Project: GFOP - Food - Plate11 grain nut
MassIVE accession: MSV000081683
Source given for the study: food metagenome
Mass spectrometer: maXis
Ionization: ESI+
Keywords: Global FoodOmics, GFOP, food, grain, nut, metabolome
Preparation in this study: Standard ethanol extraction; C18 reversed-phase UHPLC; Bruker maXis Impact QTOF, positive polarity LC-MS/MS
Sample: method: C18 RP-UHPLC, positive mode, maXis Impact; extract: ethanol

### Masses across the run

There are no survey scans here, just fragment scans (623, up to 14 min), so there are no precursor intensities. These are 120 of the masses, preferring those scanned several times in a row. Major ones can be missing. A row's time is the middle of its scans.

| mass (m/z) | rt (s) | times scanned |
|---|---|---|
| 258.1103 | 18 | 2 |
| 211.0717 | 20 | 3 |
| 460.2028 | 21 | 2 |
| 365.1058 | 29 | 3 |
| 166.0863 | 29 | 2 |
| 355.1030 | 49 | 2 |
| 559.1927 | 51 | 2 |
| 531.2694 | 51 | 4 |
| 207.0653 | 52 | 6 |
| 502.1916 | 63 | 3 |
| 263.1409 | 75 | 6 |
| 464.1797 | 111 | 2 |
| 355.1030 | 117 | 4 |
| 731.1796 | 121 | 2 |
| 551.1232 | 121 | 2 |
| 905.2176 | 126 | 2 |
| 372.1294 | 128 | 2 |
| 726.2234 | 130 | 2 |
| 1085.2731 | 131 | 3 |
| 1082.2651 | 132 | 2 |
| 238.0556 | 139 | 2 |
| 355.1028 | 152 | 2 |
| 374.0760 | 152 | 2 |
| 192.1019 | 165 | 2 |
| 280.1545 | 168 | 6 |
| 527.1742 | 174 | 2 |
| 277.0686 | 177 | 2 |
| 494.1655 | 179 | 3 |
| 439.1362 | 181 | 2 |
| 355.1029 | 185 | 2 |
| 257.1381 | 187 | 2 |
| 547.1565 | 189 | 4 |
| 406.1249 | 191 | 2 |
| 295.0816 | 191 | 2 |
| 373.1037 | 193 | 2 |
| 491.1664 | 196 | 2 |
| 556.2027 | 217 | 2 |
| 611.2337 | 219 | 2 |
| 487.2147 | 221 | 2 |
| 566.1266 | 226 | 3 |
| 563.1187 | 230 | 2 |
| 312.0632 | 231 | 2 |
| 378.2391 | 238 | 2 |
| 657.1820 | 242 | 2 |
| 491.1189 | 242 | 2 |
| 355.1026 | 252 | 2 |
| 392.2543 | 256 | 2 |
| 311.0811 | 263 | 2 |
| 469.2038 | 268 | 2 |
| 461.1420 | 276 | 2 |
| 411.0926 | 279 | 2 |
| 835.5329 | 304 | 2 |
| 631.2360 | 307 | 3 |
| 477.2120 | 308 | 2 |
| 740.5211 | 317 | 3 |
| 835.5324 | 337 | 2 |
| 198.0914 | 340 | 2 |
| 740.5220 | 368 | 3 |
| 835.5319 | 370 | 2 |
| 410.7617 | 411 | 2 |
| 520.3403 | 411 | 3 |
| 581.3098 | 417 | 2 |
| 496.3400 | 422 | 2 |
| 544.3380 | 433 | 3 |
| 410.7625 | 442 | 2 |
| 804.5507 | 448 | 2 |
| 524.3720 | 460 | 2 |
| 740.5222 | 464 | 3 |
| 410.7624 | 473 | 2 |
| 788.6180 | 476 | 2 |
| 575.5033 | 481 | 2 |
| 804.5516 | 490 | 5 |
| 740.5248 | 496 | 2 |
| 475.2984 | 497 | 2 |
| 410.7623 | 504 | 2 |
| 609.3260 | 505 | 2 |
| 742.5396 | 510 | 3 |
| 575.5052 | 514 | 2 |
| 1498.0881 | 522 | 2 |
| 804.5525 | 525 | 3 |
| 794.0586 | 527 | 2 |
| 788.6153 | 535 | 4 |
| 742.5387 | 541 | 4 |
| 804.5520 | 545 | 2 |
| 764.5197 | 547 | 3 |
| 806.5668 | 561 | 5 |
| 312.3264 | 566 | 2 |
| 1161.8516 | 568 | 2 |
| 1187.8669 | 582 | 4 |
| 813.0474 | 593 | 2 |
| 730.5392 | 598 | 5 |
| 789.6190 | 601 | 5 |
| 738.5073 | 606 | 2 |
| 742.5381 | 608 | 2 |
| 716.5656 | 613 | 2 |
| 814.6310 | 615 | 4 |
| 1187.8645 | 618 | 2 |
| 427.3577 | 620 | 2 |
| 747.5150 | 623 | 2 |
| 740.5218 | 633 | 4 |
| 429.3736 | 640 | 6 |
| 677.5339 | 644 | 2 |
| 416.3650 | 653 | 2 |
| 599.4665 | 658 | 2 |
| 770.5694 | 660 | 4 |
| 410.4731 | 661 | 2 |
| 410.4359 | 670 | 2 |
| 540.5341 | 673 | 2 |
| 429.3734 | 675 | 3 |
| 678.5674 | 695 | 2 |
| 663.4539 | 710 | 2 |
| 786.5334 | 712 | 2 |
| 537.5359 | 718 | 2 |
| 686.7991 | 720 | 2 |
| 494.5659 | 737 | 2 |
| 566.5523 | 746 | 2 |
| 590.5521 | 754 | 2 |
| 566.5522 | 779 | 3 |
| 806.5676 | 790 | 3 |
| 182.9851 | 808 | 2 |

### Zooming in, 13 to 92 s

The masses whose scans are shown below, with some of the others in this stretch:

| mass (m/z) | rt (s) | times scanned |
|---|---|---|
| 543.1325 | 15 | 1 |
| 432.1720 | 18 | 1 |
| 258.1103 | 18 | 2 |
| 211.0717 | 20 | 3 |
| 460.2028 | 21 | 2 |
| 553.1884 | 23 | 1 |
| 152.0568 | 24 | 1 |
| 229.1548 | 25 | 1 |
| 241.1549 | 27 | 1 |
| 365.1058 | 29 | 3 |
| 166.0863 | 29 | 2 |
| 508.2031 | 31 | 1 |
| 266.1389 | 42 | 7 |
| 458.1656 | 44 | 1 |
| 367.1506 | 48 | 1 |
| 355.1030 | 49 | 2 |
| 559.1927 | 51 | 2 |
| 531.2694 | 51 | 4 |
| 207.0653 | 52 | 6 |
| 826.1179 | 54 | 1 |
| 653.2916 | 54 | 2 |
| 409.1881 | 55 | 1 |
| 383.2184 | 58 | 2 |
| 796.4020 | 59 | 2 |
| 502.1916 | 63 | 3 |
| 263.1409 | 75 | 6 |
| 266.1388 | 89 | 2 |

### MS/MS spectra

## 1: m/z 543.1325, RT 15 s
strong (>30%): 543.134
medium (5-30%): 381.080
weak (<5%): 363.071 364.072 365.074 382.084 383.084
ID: Tentative composition C21H28NaO15+. A better scan would help confirm this.
Fragment ions:
- 381.080 C15H18NaO10+
- 543.134 C21H28NaO15+ precursor

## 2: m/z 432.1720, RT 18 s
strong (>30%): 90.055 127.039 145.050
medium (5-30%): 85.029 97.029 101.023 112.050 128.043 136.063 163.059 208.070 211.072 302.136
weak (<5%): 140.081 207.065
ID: By mass alone: 145.050 C6H9O4+, 127.039 C6H7O3+, 112.050 C4H6N3O+, 97.029 C5H5O2+, 90.055 C3H8NO2+.

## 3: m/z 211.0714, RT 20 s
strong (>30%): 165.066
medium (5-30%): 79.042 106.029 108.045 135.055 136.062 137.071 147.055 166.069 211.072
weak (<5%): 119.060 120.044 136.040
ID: The ion is C9H11N2O4+.
Fragment ions:
- 79.042 C5H5N+•
- 106.029 C6H4NO+
- 108.045 C6H6NO+
- 135.055 C7H7N2O+
- 137.071 C7H9N2O+
- 147.055 C8H7N2O+
- 165.066 C8H9N2O2+
- 211.072 C9H11N2O4+ precursor

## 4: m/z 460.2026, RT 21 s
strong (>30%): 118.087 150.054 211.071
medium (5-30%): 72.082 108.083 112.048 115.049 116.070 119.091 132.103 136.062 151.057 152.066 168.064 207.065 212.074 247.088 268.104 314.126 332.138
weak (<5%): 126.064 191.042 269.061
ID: By mass alone: 136.062 C5H6N5+, 118.087 C5H12NO2+, 116.070 C5H10NO2+.

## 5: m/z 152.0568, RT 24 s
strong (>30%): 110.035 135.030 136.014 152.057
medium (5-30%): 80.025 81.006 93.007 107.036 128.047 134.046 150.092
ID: The ion is C5H6N5O+.
Fragment ions:
- 80.025 C3H2N3+
- 93.007 C4HN2O+
- 107.036 C4H3N4+
- 110.035 C4H4N3O+
- 134.046 C5H4N5+
- 135.030 C5H3N4O+
- 152.057 C5H6N5O+ precursor

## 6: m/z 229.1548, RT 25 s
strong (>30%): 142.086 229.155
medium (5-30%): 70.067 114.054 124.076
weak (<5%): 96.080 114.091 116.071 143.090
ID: [M]+ of C11H21N2O3; best candidate, uncertain: Tmap, CC(C(=O)N1CCCC1C(=O)[O-])[N+](C)(C)C.
Fragment ions:
- 114.054 C5H8NO2+
- 124.076 C7H10NO+
- 142.086 C7H12NO2+
- 229.155 C11H21N2O3+ precursor
Possible structures (probability):
- Tmap, CC(C(=O)N1CCCC1C(=O)[O-])[N+](C)(C)C as [M]+: 69%
- C[N+](C)(C)CCC(=O)N1CCCC1C(=O)O as [M]+ (in silico): 3%
- none of these: 28%

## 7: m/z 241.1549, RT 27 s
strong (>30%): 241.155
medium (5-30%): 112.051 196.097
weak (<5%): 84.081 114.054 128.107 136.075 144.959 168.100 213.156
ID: Tentative composition C12H21N2O3+.
Fragment ions:
- 84.081 C5H10N+
- 128.107 C7H14NO+
- 136.075 C8H10NO+
- 196.097 C10H14NO3+
- 241.155 C12H21N2O3+ precursor

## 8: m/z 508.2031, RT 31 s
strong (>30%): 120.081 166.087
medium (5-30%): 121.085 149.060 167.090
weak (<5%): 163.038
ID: By mass alone: 166.087 C9H12NO2+, 120.081 C8H10N+.

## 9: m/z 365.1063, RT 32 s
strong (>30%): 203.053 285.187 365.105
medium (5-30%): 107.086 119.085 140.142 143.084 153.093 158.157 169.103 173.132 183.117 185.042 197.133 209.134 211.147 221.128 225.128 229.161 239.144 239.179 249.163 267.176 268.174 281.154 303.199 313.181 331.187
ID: The ion is C12H22NaO11+. A better scan would help confirm this.

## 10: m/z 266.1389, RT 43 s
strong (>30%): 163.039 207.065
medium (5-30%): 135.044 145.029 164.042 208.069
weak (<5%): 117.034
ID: Putatively Caffeoylcholine (C14H20NO4, [M]+): C(C[N+](C)(C)C)OC(=O)C=Cc1ccc(O)c(O)c1 A positional isomer or stereoisomer could give the same spectrum.
Fragment ions:
- 117.034 C8H5O+
- 135.044 C8H7O2+ from *C=Cc1ccc(O)c(O)c1
- 145.029 C9H5O2+
- 163.039 C9H7O3+ caffeoyl acylium
- 207.065 C11H11O4+ from *CCOC(=O)C=Cc1ccc(O)c(O)c1

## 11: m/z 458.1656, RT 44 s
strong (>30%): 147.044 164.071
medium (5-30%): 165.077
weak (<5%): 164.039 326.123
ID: C20H28NO11+; most likely C20H27NO11 as [M+H]+. No structure assigned.
Fragment ions:
- 147.044 C9H7O2+
- 164.071 C9H10NO2+

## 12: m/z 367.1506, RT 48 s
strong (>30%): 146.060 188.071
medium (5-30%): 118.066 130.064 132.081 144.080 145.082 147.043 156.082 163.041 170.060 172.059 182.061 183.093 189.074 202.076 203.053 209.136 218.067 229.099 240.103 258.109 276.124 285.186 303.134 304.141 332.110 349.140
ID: [M+H]+ of C17H22N2O7; best candidate, uncertain: 1-beta-D-Glucopyranosyl-L-tryptophan, NC(Cc1cn(C2OC(CO)C(O)C(O)C2O)c2ccccc12)C(=O)O.
Fragment ions:
- 118.066 C8H8N+
- 132.081 C9H10N+
- 144.080 C10H10N+
- 146.060 C9H8NO+
- 156.082 C11H10N+
- 170.060 C11H8NO+
- 182.061 C12H8NO+
- 188.071 C11H10NO2+
- 218.067 C8H12NO6+
- 258.109 C12H18O6+•
- 276.124 C15H18NO4+
- 303.134 C16H19N2O4+
- 349.140 C17H21N2O6+
Possible structures for C17H22N2O7 [M+H]+ (probability):
- 1-beta-D-Glucopyranosyl-L-tryptophan, NC(Cc1cn(C2OC(CO)C(O)C(O)C2O)c2ccccc12)C(=O)O: 53%
- O=C(O)C(Cc1c[nH]c2ccccc12)NCC(=O)C(O)C(O)C(O)CO: 6%
- none of these: 41%

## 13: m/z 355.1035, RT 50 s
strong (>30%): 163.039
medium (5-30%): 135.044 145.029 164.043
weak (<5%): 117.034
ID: [M+H]+ of Chlorogenic Acid (C16H18O9); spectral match. O=C(C=Cc1ccc(O)c(O)c1)OC1CC(O)(C(=O)O)CC(O)C1O Could also be Cryptochlorogenic acid (O=C(C=Cc1ccc(O)c(O)c1)OC1C(O)CC(O)(C(=O)O)CC1O).
Fragment ions:
- 117.034 C8H5O+
- 135.044 C8H7O2+
- 145.029 C9H5O2+
- 163.039 C9H7O3+

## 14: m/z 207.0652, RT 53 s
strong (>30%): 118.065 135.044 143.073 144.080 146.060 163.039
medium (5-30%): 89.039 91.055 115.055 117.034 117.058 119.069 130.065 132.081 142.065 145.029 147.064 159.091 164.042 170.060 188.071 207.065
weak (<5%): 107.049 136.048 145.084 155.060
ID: [M+H-H2O]+ of C11H12O5; best candidate, uncertain: 2-hydroxyethyl (E)-3-(3,4-dihydroxyphenyl)prop-2-enoate, O=C(C=Cc1ccc(O)c(O)c1)OCCO. Much of the strong signal is not assigned to this ion.

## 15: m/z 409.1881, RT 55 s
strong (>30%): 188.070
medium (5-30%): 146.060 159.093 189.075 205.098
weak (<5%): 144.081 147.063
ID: The ion is C22H25N4O4+.
Fragment ions:
- 144.081 C10H10N+
- 146.060 C9H8NO+
- 188.070 C11H10NO2+
- 205.098 C11H13N2O2+

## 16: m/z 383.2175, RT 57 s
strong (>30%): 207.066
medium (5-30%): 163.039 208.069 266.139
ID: Tentative formulas, best first: C19H31N2O6+ 0.65. The first would be C19H30N2O6 as [M+H]+. If C19H31N2O6+: fragments: 266.139 C14H20NO4+, 207.066 C11H11O4+, 163.039 C9H7O3+.

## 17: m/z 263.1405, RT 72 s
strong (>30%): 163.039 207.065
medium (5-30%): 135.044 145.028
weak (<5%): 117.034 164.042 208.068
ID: Reads as calcium adduct ion (CaC10H25NO4+).

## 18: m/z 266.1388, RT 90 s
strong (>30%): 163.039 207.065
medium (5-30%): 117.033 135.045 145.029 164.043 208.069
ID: Caffeoylcholine, C14H20NO4, [M]+, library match (level 2). SMILES C[N+](C)(C)CCOC(=O)C=Cc1ccc(O)c(O)c1.
Fragment ions:
- 117.033 C8H5O+
- 135.045 C8H7O2+ from *C=Cc1ccc(O)c(O)c1
- 145.029 C9H5O2+
- 163.039 C9H7O3+ caffeoyl acylium
- 207.065 C11H11O4+ from *CCOC(=O)C=Cc1ccc(O)c(O)c1

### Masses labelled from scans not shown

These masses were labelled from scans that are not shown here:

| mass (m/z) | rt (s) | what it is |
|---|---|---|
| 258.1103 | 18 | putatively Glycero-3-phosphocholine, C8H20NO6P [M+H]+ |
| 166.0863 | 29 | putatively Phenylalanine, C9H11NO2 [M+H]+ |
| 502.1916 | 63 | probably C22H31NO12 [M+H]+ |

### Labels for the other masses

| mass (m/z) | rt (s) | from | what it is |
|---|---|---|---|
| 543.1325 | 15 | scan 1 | tentatively C21H28NaO15+ |
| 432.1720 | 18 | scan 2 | unlabelled |
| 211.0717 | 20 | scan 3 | C9H11N2O4+ |
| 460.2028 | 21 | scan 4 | unlabelled |
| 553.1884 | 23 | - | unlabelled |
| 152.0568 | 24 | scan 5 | C5H6N5O+ |
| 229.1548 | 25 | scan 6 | tentatively Tmap, C11H21N2O3 [M]+ |
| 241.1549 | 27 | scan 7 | tentatively C12H21N2O3+ |
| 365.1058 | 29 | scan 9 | probably C12H22NaO11+ |
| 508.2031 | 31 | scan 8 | unlabelled |
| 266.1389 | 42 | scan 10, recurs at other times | putatively Caffeoylcholine, C14H20NO4 [M]+ (perhaps background, or a peak's tail) |
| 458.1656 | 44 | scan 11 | probably C20H27NO11 [M+H]+ |
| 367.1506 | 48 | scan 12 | tentatively 1-beta-D-Glucopyranosyl-L-tryptophan, C17H22N2O7 [M+H]+ |
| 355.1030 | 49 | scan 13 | putatively Chlorogenic Acid or an isomer, C16H18O9 [M+H]+ |
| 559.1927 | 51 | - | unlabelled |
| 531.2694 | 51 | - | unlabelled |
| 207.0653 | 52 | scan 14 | tentatively 2-hydroxyethyl (E)-3-(3,4-dihydroxyphenyl)prop-2-enoate, C11H12O5 [M+H-H2O]+ (the spectrum may be mixed) |
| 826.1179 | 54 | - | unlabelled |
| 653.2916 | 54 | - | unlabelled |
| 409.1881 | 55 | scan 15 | C22H25N4O4+ |
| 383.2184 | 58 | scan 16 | unlabelled |
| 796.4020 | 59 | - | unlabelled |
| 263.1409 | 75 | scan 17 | probably a calcium adduct ion |
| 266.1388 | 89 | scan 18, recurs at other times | putatively Caffeoylcholine, C14H20NO4 [M]+ (perhaps background, or a peak's tail) |